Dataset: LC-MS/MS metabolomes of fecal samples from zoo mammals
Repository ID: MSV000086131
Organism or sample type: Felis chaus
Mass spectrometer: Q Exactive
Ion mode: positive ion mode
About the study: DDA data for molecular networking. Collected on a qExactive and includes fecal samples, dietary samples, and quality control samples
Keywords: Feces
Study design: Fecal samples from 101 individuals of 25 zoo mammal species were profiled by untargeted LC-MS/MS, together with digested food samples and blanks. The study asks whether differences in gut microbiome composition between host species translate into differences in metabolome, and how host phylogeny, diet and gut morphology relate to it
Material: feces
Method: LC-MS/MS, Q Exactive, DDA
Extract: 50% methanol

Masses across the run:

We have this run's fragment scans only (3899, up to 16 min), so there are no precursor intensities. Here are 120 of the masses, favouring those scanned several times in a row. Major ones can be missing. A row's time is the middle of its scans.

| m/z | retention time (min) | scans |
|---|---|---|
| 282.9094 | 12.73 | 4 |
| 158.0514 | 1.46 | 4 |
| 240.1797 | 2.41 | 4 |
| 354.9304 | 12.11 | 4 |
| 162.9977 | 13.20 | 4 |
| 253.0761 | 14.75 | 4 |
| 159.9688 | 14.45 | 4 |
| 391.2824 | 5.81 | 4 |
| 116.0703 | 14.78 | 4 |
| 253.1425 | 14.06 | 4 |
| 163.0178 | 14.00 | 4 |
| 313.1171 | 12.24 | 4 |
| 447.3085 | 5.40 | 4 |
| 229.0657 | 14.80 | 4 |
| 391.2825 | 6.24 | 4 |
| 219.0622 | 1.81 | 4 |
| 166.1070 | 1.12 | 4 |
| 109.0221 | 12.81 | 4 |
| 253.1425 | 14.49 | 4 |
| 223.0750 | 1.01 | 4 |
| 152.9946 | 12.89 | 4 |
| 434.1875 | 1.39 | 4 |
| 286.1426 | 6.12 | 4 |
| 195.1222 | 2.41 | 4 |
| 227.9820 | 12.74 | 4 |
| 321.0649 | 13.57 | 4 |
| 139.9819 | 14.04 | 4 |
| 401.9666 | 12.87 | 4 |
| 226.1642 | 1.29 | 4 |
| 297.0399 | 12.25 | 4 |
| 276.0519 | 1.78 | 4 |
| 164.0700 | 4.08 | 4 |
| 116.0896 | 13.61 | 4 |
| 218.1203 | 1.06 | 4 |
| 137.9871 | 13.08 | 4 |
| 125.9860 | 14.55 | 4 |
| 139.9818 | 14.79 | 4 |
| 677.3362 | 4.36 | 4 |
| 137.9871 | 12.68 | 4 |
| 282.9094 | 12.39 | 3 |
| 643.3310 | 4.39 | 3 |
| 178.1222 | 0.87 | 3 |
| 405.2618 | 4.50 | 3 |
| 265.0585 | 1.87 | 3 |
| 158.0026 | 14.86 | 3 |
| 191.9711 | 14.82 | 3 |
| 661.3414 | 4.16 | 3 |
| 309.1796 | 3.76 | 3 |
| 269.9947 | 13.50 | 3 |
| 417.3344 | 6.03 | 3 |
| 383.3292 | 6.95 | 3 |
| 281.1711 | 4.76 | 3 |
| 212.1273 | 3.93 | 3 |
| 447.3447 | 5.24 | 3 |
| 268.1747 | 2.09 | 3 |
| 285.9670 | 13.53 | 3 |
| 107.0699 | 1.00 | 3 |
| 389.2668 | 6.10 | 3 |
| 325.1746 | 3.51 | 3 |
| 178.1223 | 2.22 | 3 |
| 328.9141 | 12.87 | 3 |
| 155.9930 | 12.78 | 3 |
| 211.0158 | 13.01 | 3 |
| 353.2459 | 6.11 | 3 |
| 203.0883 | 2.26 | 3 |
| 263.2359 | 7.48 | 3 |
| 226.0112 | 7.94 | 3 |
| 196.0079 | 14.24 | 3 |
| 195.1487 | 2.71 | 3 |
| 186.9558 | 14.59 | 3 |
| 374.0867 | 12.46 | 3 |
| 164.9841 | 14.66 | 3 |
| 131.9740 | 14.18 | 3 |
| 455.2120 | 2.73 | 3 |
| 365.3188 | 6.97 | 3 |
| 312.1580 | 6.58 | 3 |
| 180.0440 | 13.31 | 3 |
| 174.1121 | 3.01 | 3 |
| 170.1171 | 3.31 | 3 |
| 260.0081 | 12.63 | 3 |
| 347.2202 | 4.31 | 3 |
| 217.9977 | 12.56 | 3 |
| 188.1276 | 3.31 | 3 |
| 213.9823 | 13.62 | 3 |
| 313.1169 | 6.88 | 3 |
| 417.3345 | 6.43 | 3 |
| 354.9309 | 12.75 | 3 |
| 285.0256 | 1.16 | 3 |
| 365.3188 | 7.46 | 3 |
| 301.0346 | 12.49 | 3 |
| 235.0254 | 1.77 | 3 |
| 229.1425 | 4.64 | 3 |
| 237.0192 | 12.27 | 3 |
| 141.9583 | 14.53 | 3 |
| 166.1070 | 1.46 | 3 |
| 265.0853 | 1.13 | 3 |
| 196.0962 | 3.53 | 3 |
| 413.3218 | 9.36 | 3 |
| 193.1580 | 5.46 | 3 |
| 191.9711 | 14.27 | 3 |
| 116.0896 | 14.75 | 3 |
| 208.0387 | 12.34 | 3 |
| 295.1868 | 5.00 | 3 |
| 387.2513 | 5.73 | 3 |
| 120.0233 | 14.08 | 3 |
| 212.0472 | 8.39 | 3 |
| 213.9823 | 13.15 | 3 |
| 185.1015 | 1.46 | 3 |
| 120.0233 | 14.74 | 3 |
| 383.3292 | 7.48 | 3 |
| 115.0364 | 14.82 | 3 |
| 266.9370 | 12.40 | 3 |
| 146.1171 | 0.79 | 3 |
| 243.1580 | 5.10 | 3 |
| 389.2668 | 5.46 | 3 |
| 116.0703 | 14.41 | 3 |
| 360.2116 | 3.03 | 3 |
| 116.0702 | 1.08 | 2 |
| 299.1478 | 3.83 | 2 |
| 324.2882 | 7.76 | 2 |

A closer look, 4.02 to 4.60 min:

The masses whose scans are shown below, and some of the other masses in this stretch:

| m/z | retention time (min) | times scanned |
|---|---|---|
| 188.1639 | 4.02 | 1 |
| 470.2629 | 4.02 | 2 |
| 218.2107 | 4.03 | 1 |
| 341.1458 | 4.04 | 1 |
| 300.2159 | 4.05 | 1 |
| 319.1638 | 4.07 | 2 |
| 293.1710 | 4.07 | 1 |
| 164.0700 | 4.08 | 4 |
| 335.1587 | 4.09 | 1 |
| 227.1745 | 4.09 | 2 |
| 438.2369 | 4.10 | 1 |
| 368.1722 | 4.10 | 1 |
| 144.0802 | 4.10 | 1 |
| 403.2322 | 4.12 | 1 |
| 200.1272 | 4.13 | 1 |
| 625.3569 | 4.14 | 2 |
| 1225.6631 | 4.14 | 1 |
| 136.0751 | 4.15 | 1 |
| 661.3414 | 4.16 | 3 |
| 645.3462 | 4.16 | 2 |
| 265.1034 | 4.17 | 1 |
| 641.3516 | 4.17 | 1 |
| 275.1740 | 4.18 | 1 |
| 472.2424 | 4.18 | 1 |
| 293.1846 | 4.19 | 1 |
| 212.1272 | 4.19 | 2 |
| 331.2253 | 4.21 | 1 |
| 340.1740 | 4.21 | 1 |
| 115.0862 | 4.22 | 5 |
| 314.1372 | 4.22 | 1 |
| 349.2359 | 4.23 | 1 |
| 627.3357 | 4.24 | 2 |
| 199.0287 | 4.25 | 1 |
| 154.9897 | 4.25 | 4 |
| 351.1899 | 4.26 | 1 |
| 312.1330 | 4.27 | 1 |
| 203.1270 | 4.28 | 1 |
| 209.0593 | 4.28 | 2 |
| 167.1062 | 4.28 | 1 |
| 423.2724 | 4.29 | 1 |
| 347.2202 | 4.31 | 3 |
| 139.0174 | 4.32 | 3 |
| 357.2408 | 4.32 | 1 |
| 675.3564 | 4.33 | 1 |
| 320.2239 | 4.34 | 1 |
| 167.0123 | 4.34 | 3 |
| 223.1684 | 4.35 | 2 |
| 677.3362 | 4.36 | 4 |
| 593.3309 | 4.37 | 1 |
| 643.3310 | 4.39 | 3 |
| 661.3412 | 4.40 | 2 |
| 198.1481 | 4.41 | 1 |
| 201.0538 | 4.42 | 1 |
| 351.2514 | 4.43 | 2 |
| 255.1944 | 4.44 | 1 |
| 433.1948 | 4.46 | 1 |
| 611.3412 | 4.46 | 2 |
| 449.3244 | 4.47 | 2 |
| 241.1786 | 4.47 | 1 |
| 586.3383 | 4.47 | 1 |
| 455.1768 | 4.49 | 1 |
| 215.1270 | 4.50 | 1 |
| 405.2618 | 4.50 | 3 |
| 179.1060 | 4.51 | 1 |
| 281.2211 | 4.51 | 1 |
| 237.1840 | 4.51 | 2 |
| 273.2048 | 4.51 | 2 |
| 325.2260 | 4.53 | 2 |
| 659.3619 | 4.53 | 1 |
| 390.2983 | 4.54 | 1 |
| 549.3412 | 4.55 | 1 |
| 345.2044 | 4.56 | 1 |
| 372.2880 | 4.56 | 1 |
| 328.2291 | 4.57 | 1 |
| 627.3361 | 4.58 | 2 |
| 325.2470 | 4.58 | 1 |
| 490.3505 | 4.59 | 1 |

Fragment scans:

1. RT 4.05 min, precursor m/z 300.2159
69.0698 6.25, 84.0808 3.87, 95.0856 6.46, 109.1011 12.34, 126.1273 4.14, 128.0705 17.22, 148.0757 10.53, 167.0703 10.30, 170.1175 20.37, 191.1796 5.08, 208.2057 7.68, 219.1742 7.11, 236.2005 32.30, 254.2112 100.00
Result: Ion C16H30NO4+, likely [M+H]+ of C16H29NO4; structure open. Likely class: Carboxylic acids and derivatives.
Annotated peaks: 69.0698 C5H9+ | 95.0856 C7H11+ | 109.1011 C8H13+ loss of C8H17NO4 | 126.1273 C8H16N+ loss of C8H14O4 | 128.0705 C6H10NO2+ loss of C10H20O2 | 148.0757 C9H10NO+ | 170.1175 C9H16NO2+ loss of C7H14O2 | 191.1796 C14H23+ loss of C2H7NO4 | 208.2057 C14H26N+ loss of C2H4O4 | 219.1742 C15H23O+ | 236.2005 C15H26NO+ loss of CH2O2 + H2O | 254.2112 C15H28NO2+ loss of CH2O2

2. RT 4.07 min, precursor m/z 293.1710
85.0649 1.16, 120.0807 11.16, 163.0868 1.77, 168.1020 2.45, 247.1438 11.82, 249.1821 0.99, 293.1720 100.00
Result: Fragments with one fitting formula: 85.0649 C5H9O+.

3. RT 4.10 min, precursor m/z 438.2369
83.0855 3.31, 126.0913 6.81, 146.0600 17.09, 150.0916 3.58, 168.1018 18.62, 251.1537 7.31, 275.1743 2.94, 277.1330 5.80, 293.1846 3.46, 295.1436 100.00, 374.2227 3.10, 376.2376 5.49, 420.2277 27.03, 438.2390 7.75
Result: Ion formula probably C25H32N3O4+.
Annotated peaks: 126.0913 C7H12NO+ | 146.0600 C9H8NO+ | 168.1018 C9H14NO2+ | 251.1537 C17H19N2+ loss of C8H13NO4 | 277.1330 C18H17N2O+ loss of C7H15NO3 | 295.1436 C18H19N2O2+ loss of C7H13NO2 | 376.2376 C24H30N3O+ loss of CH2O3 | 420.2277 C25H30N3O3+ loss of H2O | 438.2390 precursor

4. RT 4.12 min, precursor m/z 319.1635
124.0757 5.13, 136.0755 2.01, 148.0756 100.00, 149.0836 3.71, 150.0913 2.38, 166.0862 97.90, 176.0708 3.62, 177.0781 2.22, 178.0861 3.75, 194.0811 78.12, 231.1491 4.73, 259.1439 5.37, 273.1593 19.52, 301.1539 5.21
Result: Ion C17H23N2O4+, likely [M+H]+ of C17H22N2O4; structure open.
Annotated peaks: 124.0757 C7H10NO+ loss of C10H13NO3 | 148.0756 C9H10NO+ loss of C8H13NO3 | 166.0862 C9H12NO2+ loss of C8H11NO2 | 194.0811 C10H12NO3+ loss of C7H11NO | 231.1491 C14H19N2O+ loss of C3H4O3 | 259.1439 C15H19N2O2+ loss of C2H4O2 | 273.1593 C16H21N2O2+ loss of CH2O2 | 301.1539 C17H21N2O3+ loss of H2O

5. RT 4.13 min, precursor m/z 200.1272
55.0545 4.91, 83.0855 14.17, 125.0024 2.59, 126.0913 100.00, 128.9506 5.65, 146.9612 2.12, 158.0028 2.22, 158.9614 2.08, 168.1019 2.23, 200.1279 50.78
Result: Ion C10H18NO3+, likely [M+H]+ of C10H17NO3; structure open.
Annotated peaks: 55.0545 C4H7+ loss of C6H11NO3 | 83.0855 C6H11+ loss of C4H7NO3 | 126.0913 C7H12NO+ loss of C3H6O2 | 200.1279 precursor

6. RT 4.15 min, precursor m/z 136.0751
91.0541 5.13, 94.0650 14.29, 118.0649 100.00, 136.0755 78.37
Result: Ion formula C8H10NO+; adduct and structure open.
Annotated peaks: 91.0541 C7H7+ loss of CH3NO | 94.0650 C6H8N+ loss of C2H2O | 118.0649 C8H8N+ loss of H2O | 136.0755 precursor

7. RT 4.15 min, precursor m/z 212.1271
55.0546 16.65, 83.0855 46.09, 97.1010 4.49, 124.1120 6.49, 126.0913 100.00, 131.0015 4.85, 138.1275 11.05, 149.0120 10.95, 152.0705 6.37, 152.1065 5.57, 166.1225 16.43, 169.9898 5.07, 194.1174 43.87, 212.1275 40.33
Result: Ion formula C11H18NO3+; adduct and structure open.
Annotated peaks: 55.0546 C4H7+ loss of C7H11NO3 | 83.0855 C6H11+ loss of C5H7NO3 | 97.1010 C7H13+ loss of C4H5NO3 | 124.1120 C8H14N+ loss of C3H4O3 | 126.0913 C7H12NO+ loss of C4H6O2 | 138.1275 C9H16N+ loss of C2H2O3 | 152.0705 C8H10NO2+ loss of C3H8O | 152.1065 C9H14NO+ loss of C2H4O2 | 166.1225 C10H16NO+ loss of CH2O2 | 194.1174 C11H16NO2+ loss of H2O | 212.1275 precursor

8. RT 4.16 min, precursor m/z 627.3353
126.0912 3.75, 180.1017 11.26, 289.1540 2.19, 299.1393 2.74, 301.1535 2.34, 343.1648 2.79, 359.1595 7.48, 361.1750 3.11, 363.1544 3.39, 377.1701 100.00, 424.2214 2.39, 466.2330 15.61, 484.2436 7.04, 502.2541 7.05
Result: Ion C33H47N4O8+, likely [M+H]+ of C33H46N4O8; structure open.
Annotated peaks: 180.1017 C10H14NO2+ | 359.1595 C19H23N2O5+ | 377.1701 C19H25N2O6+ | 466.2330 C26H32N3O5+ loss of C7H15NO3 | 484.2436 C26H34N3O6+ loss of C7H13NO2 | 502.2541 C26H36N3O7+ loss of C7H11NO

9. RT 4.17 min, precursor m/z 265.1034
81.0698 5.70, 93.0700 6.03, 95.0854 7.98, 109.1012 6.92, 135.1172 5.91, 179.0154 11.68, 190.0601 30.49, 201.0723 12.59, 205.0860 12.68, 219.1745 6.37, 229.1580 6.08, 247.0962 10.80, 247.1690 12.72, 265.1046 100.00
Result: Ion formula C12H18NaO5+; adduct and structure open.
Annotated peaks: 81.0698 C6H9+ loss of C6H9NaO5 | 93.0700 C7H9+ loss of C5H9NaO5 | 95.0854 C7H11+ loss of C5H7NaO5 | 109.1012 C8H13+ loss of C4H5NaO5 | 135.1172 C10H15+ loss of C2H3NaO5 | 190.0601 C9H11NaO3+• | 201.0723 C7H14NaO5+ loss of C5H4 | 205.0860 C12H13O3+ | 265.1046 precursor

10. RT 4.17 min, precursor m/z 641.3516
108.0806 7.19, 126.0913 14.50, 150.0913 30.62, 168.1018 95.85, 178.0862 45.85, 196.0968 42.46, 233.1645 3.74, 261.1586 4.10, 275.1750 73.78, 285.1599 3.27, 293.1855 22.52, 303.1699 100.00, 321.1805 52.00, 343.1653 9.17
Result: Ion formula C34H49N4O8+; adduct and structure open. This ion alone may not settle the call.
Annotated peaks: 108.0806 C7H10N+ | 126.0913 C7H12NO+ | 150.0913 C9H12NO+ | 168.1018 C9H14NO2+ | 178.0862 C10H12NO2+ | 196.0968 C10H14NO3+ | 275.1750 C16H23N2O2+ | 293.1855 C16H25N2O3+ | 303.1699 C17H23N2O3+ | 321.1805 C17H25N2O4+ | 343.1653 C19H23N2O4+

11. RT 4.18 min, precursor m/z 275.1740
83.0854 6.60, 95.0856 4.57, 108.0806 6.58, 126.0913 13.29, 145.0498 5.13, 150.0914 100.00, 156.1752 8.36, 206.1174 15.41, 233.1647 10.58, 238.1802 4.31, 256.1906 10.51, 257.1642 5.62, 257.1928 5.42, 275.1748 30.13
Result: Ion formula probably C16H23N2O2+.
Annotated peaks: 83.0854 C6H11+ loss of C10H12N2O2 | 95.0856 C7H11+ loss of C9H12N2O2 | 108.0806 C7H10N+ loss of C9H13NO2 | 126.0913 C7H12NO+ loss of C9H11NO | 150.0914 C9H12NO+ loss of C7H11NO | 206.1174 C12H16NO2+ loss of C4H7N | 233.1647 C14H21N2O+ loss of C2H2O | 257.1642 C16H21N2O+ loss of H2O | 275.1748 precursor

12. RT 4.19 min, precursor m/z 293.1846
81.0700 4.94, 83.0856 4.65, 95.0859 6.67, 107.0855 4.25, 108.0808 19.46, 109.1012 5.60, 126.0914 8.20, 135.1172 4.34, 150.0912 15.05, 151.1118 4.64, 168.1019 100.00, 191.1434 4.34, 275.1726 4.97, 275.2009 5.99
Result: Ion formula C16H25N2O3+; adduct and structure open.
Annotated peaks: 81.0700 C6H9+ | 83.0856 C6H11+ | 95.0859 C7H11+ loss of C9H14N2O3 | 107.0855 C8H11+ loss of C8H14N2O3 | 108.0808 C7H10N+ loss of C9H15NO3 | 109.1012 C8H13+ loss of C8H12N2O3 | 126.0914 C7H12NO+ loss of C9H13NO2 | 135.1172 C10H15+ loss of C6H10N2O3 | 150.0912 C9H12NO+ loss of C7H13NO2 | 151.1118 C10H15O+ loss of C6H10N2O2 | 168.1019 C9H14NO2+ loss of C7H11NO | 191.1434 C13H19O+ loss of C3H6N2O2

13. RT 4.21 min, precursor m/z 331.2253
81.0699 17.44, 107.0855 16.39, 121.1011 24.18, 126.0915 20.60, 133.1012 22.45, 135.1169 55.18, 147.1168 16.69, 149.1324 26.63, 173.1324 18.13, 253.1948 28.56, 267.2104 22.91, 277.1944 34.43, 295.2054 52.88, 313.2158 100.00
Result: Ion formula C21H31O3+; adduct and structure open.
Annotated peaks: 81.0699 C6H9+ | 107.0855 C8H11+ | 121.1011 C9H13+ | 133.1012 C10H13+ loss of C11H18O3 | 135.1169 C10H15+ loss of C11H16O3 | 147.1168 C11H15+ loss of C10H16O3 | 149.1324 C11H17+ loss of C10H14O3 | 173.1324 C13H17+ loss of C8H14O3 | 253.1948 C19H25+ loss of C2H6O3 | 267.2104 C20H27+ loss of CH2O2 + H2O | 277.1944 C21H25+ loss of 3 H2O | 295.2054 C21H27O+ loss of 2 H2O | 313.2158 C21H29O2+ loss of H2O

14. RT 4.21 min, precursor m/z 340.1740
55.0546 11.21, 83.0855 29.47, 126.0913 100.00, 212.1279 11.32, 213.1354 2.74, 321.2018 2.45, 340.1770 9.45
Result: Level 4: C17H26NO6+.
Annotated peaks: 55.0546 C4H7+ | 83.0855 C6H11+ | 212.1279 C11H18NO3+ loss of C6H8O3 | 340.1770 precursor

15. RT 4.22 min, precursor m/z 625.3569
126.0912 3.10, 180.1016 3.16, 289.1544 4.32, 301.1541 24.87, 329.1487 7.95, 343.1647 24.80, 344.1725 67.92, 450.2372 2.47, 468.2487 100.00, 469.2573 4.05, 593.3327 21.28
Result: Ion C34H49N4O7+, likely [M+H]+ of C34H48N4O7; structure open. Likely class: Tetrapyrroles and derivatives.
Annotated peaks: 289.1544 C16H21N2O3+ | 301.1541 C17H21N2O3+ | 329.1487 C18H21N2O4+ | 343.1647 C19H23N2O4+ | 344.1725 C19H24N2O4+• | 468.2487 C26H34N3O5+ loss of C8H15NO2 | 469.2573 C28H37O6+ loss of C6H12N4O | 593.3327 C33H45N4O6+ loss of CH4O

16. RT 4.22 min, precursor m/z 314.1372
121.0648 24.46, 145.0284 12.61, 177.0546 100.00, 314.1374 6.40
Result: Ion formula C18H20NO4+; adduct and structure open. Likely class: Phenols.
Annotated peaks: 121.0648 C8H9O+ loss of C10H11NO3 | 145.0284 C9H5O2+ loss of C9H15NO2 | 177.0546 C10H9O3+ loss of C8H11NO | 314.1374 precursor

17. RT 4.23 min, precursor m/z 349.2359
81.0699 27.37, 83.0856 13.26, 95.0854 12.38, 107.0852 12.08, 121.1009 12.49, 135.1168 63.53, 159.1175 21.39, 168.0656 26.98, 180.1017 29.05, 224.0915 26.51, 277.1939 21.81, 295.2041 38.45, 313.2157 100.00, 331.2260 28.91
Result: Likely Alfadolone, CC12CC(=O)C3C(CCC4CC(O)CCC43C)C1CCC2C(=O)CO or a close isomer (C21H32O4, [M+H]+).
Annotated peaks: 81.0699 C6H9+ | 83.0856 C6H11+ | 95.0854 C7H11+ | 107.0852 C8H11+ | 121.1009 C9H13+ | 135.1168 C10H15+ | 159.1175 C12H15+ loss of C9H18O4 | 277.1939 C21H25+ | 313.2157 C21H29O2+ loss of 2 H2O | 331.2260 C21H31O3+ loss of H2O
Structure candidates for C21H32O4 [M+H]+, most likely first: Alfadolone, CC12CC(=O)C3C(CCC4CC(O)CCC43C)C1CCC2C(=O)CO: 0.48 | CC(=O)C1(O)CCC2C3CCC4CC(O)CCC4(C)C3C(=O)CC21C: 0.15 | CC12CCCCC1CCC1C2C2CC3(C(O)O2)C(C(=O)CO)CCC13: 0.14 | not listed: 0.23

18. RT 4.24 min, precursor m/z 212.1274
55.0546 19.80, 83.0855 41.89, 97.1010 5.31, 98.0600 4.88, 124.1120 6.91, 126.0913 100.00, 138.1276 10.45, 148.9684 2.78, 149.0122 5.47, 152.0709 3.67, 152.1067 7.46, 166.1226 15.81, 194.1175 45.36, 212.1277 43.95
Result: Ion formula C11H18NO3+; adduct and structure open.
Annotated peaks: 55.0546 C4H7+ loss of C7H11NO3 | 83.0855 C6H11+ loss of C5H7NO3 | 97.1010 C7H13+ loss of C4H5NO3 | 98.0600 C5H8NO+ loss of C6H10O2 | 124.1120 C8H14N+ loss of C3H4O3 | 126.0913 C7H12NO+ loss of C4H6O2 | 138.1276 C9H16N+ loss of C2H2O3 | 152.1067 C9H14NO+ loss of C2H4O2 | 166.1226 C10H16NO+ loss of CH2O2 | 194.1175 C11H16NO2+ loss of H2O | 212.1277 precursor

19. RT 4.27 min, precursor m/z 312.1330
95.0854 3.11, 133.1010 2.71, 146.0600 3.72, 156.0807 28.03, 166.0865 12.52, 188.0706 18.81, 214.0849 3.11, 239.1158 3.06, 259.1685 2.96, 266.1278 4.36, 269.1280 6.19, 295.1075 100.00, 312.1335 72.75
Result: Ion C17H18N3O3+, likely [M+H]+ of C17H17N3O3; structure open.
Annotated peaks: 156.0807 C11H10N+ loss of C6H8N2O3 | 166.0865 C9H12NO2+ loss of C8H6N2O | 188.0706 C11H10NO2+ loss of C6H8N2O | 266.1278 C16H16N3O+ loss of CH2O2 | 269.1280 C16H17N2O2+ loss of HNCO | 295.1075 C17H15N2O3+ loss of NH3 | 312.1335 precursor

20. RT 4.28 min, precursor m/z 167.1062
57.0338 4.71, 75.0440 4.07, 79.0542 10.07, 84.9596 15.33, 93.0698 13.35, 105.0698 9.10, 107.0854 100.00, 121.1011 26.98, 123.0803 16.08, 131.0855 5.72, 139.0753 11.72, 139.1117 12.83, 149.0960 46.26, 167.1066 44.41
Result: Ion formula C10H15O2+; adduct and structure open.
Annotated peaks: 57.0338 C3H5O+ loss of C7H10O | 75.0440 C3H7O2+ loss of C7H8 | 79.0542 C6H7+ loss of C4H8O2 | 93.0698 C7H9+ loss of C3H6O2 | 105.0698 C8H9+ loss of C2H6O2 | 107.0854 C8H11+ loss of C2H4O2 | 121.1011 C9H13+ loss of CH2O2 | 123.0803 C8H11O+ loss of C2H4O | 131.0855 C10H11+ loss of 2 H2O | 139.0753 C8H11O2+ loss of C2H4 | 139.1117 C9H15O+ loss of CO | 149.0960 C10H13O+ loss of H2O | 167.1066 precursor

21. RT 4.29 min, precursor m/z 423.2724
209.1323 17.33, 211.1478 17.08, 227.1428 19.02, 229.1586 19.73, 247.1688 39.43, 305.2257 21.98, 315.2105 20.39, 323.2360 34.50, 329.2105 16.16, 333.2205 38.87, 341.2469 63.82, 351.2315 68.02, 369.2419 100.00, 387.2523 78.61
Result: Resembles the [M+H]+ spectrum of 3a-7,12-diketo-cholanic-acid (CC(CCC(=O)O)C1CCC2C3C(=O)CC4CC(O)CCC4(C)C3CC(=O)C12C, m/z 405.2636); the precursor differs by +H2O. That gives C24H39O6+. The scaffold is a hypothesis.
Annotated peaks: 209.1323 C16H17+ | 211.1478 C16H19+ | 227.1428 C16H19O+ | 229.1586 C16H21O+ loss of C8H18O5 | 247.1688 C16H23O2+ loss of C8H16O4 | 305.2257 C23H29+ | 323.2360 C23H31O+ | 329.2105 C21H29O3+ | 341.2469 C23H33O2+ | 351.2315 C24H31O2+ | 369.2419 C24H33O3+ loss of 3 H2O | 387.2523 C24H35O4+ loss of 2 H2O

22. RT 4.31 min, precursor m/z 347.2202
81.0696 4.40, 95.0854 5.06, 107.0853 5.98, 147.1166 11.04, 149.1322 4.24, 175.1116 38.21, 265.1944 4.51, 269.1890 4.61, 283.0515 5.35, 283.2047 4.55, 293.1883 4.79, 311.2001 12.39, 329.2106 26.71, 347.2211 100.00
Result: Ion formula C21H31O4+; adduct and structure open. Likely class: Steroids and steroid derivatives.
Annotated peaks: 81.0696 C6H9+ | 95.0854 C7H11+ | 107.0853 C8H11+ | 147.1166 C11H15+ | 149.1322 C11H17+ loss of C10H14O4 | 175.1116 C12H15O+ loss of C9H16O3 | 265.1944 C20H25+ | 269.1890 C19H25O+ loss of C2H6O3 | 283.2047 C20H27O+ loss of CH2O2 + H2O | 311.2001 C21H27O2+ loss of 2 H2O | 329.2106 C21H29O3+ loss of H2O | 347.2211 precursor

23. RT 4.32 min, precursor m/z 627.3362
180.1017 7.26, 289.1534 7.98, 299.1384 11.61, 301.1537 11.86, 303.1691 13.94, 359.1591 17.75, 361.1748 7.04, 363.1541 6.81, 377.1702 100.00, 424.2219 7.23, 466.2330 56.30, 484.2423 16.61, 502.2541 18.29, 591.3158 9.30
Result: Ion C33H47N4O8+, likely [M+H]+ of C33H46N4O8; structure open. Likely class: Tetrapyrroles and derivatives.
Annotated peaks: 180.1017 C10H14NO2+ | 299.1384 C17H19N2O3+ | 301.1537 C17H21N2O3+ | 303.1691 C17H23N2O3+ | 359.1591 C19H23N2O5+ | 361.1748 C19H25N2O5+ | 363.1541 C18H23N2O6+ | 377.1702 C19H25N2O6+ | 424.2219 C24H30N3O4+ | 466.2330 C26H32N3O5+ loss of C7H15NO3 | 484.2423 C26H34N3O6+ loss of C7H13NO2 | 502.2541 C26H36N3O7+ loss of C7H11NO | 591.3158 C33H43N4O6+ loss of 2 H2O

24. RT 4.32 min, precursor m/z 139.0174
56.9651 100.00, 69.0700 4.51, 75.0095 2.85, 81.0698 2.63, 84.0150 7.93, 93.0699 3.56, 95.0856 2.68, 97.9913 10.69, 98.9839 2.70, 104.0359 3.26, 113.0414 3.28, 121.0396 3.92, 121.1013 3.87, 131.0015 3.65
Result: Likely calcium adduct ion: CaC4H7N2O+.

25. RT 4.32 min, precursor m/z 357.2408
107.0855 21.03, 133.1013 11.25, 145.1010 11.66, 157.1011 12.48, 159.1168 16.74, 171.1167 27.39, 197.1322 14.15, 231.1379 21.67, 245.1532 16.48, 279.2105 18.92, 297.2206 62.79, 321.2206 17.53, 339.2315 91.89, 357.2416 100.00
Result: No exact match. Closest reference: a known compound, CC(CC(=O)O)C1CCC2C3C(O)CC4CC(O)CCC4(C)C3CC(O)C12C ([M+H-2H2O]+ 359.2581), shifted by -2.0157 (-H2). That gives C23H33O3+. The link is tentative.
Annotated peaks: 107.0855 C8H11+ | 133.1013 C10H13+ | 145.1010 C11H13+ | 157.1011 C12H13+ | 159.1168 C12H15+ loss of C11H18O3 | 171.1167 C13H15+ loss of C10H18O3 | 197.1322 C15H17+ loss of C8H16O3 | 231.1379 C15H19O2+ loss of C8H14O | 245.1532 C16H21O2+ loss of C7H12O | 279.2105 C21H27+ loss of C2H6O3 | 321.2206 C23H29O+ loss of 2 H2O | 339.2315 C23H31O2+ loss of H2O | 357.2416 precursor

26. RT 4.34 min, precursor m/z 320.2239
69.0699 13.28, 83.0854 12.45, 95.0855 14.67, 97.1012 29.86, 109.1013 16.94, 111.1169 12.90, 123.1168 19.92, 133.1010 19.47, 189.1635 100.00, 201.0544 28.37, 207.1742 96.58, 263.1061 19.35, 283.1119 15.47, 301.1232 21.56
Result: Fragments with one fitting formula: 123.1168 C9H15+, 111.1169 C8H15+, 109.1013 C8H13+, 97.1012 C7H13+, 95.0855 C7H11+, 83.0854 C6H11+, 69.0699 C5H9+. Ranked ion formulas (unconfirmed): C16H34NO3S+, score 0.26.

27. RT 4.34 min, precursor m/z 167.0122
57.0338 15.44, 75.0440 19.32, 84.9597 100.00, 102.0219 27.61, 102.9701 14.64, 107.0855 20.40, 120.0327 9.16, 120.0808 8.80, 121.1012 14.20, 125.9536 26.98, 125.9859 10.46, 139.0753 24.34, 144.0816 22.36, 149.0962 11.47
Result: Likely calcium adduct ion: CaC5H7N2O2+.

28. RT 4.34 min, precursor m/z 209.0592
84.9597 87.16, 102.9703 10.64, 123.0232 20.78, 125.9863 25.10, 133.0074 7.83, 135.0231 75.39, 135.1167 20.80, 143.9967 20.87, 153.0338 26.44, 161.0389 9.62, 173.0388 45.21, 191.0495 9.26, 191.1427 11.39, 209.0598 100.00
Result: Ion formula probably C14H9O2+. May be an in-source fragment.

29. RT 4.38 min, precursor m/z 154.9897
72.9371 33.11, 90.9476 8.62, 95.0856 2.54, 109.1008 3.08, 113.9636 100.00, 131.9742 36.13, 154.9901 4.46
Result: Likely inorganic or metal-containing ion.

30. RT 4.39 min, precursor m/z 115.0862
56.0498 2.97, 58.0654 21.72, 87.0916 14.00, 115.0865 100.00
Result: [M+H]+ of C5H10N2O; best candidate, uncertain: 1,3-Dimethyl-2-imidazolidinone, CN1CCN(C)C1=O.
Annotated peaks: 56.0498 C3H6N+ loss of C2H5NO | 58.0654 C3H8N+ loss of C2H3NO | 87.0916 C4H11N2+ loss of CO | 115.0865 precursor
Structure candidates for C5H10N2O [M+H]+, most likely first: 1,3-Dimethyl-2-imidazolidinone, CN1CCN(C)C1=O: 0.68 | 1-methylpiperazin-2-one, CN1CCNCC1=O: 0.07 | not listed: 0.25

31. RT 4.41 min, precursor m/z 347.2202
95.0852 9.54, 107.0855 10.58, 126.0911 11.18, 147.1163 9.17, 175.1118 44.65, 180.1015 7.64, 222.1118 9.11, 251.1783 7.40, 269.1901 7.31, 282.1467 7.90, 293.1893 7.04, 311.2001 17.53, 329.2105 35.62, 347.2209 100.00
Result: Ion C21H31O4+, likely [M+H]+ of C21H30O4; structure open.
Annotated peaks: 95.0852 C7H11+ | 107.0855 C8H11+ | 147.1163 C11H15+ | 175.1118 C12H15O+ loss of C9H16O3 | 251.1783 C19H23+ | 269.1901 C19H25O+ loss of C2H6O3 | 293.1893 C21H25O+ loss of 3 H2O | 311.2001 C21H27O2+ loss of 2 H2O | 329.2105 C21H29O3+ loss of H2O | 347.2209 precursor
Structure candidates for C21H30O4 [M+H]+, most likely first: CC12CCC(O)CC1=CCC1C2C(=O)CC2(C)C(C(=O)CO)CCC12: 0.33 | CC12CCC(O)CC1C(=O)C=C1C2CCC2(C)C(C(=O)CO)CCC12 (in silico): 0.03 | not listed: 0.64

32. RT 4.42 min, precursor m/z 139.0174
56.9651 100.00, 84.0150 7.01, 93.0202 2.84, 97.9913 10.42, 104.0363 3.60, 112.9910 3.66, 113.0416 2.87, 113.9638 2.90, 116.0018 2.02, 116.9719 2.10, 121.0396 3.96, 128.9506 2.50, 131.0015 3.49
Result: Likely calcium adduct ion: CaC4H7N2O+.

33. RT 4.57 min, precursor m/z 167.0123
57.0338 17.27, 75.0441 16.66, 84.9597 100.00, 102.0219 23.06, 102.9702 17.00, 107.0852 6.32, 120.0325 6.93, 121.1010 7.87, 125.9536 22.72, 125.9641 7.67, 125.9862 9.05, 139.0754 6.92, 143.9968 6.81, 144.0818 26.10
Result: Likely calcium adduct ion: CaC5H7N2O2+.

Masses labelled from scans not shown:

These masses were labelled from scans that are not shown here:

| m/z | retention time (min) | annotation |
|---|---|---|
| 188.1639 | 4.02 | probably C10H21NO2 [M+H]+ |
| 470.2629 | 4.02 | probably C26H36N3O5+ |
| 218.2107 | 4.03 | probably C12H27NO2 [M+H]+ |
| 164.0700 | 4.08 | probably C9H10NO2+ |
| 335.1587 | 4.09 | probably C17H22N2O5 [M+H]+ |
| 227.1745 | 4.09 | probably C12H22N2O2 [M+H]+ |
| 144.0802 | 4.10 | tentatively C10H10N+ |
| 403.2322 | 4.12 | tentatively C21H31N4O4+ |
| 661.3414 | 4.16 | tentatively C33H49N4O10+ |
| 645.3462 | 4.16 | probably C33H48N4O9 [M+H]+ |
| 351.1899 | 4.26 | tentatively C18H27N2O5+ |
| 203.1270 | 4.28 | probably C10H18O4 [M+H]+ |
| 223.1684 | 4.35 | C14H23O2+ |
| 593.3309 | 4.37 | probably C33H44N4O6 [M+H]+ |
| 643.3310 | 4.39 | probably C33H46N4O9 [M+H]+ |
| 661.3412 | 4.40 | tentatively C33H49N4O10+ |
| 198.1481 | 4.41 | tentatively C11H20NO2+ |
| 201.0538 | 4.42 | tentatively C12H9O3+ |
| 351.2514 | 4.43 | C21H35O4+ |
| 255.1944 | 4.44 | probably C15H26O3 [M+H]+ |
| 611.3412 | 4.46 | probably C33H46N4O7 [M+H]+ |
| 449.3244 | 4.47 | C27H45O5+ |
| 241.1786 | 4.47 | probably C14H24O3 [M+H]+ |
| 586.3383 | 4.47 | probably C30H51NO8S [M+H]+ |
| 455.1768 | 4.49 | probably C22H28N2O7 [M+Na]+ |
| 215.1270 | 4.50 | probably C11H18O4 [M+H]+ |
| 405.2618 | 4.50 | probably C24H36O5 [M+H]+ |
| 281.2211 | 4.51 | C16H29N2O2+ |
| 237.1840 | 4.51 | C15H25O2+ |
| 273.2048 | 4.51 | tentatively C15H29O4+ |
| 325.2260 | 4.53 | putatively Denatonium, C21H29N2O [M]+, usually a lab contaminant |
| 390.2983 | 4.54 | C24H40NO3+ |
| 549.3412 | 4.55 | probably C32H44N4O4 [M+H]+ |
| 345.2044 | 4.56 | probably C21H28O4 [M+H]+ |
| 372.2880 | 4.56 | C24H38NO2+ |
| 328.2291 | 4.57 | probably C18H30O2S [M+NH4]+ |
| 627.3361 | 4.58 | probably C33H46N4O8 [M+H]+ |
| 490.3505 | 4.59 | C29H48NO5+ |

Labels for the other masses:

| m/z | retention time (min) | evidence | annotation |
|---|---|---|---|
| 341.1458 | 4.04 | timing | probably [M+Na]+ of the molecule that gives 319.1638 (C17H22N2O4) |
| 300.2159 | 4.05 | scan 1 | probably C16H29NO4 [M+H]+ |
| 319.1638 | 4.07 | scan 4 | probably C17H22N2O4 [M+H]+ |
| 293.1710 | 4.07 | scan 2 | no label |
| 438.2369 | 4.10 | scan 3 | tentatively C25H32N3O4+ |
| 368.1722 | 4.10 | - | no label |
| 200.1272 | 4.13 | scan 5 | probably C10H17NO3 [M+H]+ |
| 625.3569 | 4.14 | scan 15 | probably C34H48N4O7 [M+H]+ |
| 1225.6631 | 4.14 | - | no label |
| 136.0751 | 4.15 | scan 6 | C8H10NO+ |
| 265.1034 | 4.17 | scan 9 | C12H18NaO5+ |
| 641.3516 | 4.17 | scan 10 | probably C34H49N4O8+ |
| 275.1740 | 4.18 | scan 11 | tentatively C16H23N2O2+ |
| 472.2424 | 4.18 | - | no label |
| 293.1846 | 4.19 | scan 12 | C16H25N2O3+ |
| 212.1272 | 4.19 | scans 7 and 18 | C11H18NO3+ |
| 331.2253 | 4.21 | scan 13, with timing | probably [M+H-H2O]+ of the molecule that gives 349.2359 (likely Alfadolone or an isomer) |
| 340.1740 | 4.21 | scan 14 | C17H26NO6+ |
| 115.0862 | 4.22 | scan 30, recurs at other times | tentatively 1,3-Dimethyl-2-imidazolidinone, C5H10N2O [M+H]+ (perhaps background, or a peak's tail) |
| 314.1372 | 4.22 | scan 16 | C18H20NO4+ |
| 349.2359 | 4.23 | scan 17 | likely Alfadolone or an isomer, C21H32O4 [M+H]+ |
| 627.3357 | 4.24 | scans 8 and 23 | probably C33H46N4O8 [M+H]+ |
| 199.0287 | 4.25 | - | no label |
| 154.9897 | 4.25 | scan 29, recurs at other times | probably an inorganic or metal-containing ion (perhaps background, or a peak's tail) |
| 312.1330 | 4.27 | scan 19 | probably C17H17N3O3 [M+H]+ |
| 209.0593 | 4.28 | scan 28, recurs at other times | tentatively C14H9O2+ (perhaps background, or a peak's tail) |
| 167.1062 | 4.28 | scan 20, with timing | probably [M+H-2H2O]+ of the molecule that gives 203.1270 (C10H18O4) |
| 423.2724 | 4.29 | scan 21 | C24H39O6+ |
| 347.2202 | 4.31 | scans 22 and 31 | probably C21H30O4 [M+H]+ |
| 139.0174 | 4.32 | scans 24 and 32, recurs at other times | probably a calcium adduct ion (perhaps background, or a peak's tail) |
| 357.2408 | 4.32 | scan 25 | C23H33O3+ |
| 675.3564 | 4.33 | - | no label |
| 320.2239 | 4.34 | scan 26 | no label |
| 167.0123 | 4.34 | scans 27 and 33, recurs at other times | probably a calcium adduct ion (perhaps background, or a peak's tail) |
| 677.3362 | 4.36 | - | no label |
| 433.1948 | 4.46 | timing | probably [M+H]+ of the molecule that gives 455.1768 (C22H28N2O7) |
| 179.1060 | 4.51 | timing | probably [M+H-2H2O]+ of the molecule that gives 215.1270 (C11H18O4) |
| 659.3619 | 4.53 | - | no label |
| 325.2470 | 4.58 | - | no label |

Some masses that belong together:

- At 4.07 min, 2 masses probably come from one molecule, C17H22N2O4: 319.1638 [M+H]+ and 341.1458 [M+Na]+.
- At 4.23 min, 2 masses probably come from one molecule, likely Alfadolone or an isomer (C21H32O4): 349.2359 [M+H]+ and 331.2253 [M+H-H2O]+.
- At 4.28 min, 2 masses probably come from one molecule, C10H18O4: 203.1270 [M+H]+ and 167.1062 [M+H-2H2O]+.
- At 4.49 min, 2 masses probably come from one molecule, C22H28N2O7: 455.1768 [M+Na]+ and 433.1948 [M+H]+.
- At 4.50 min, 2 masses probably come from one molecule, C11H18O4: 215.1270 [M+H]+ and 179.1060 [M+H-2H2O]+.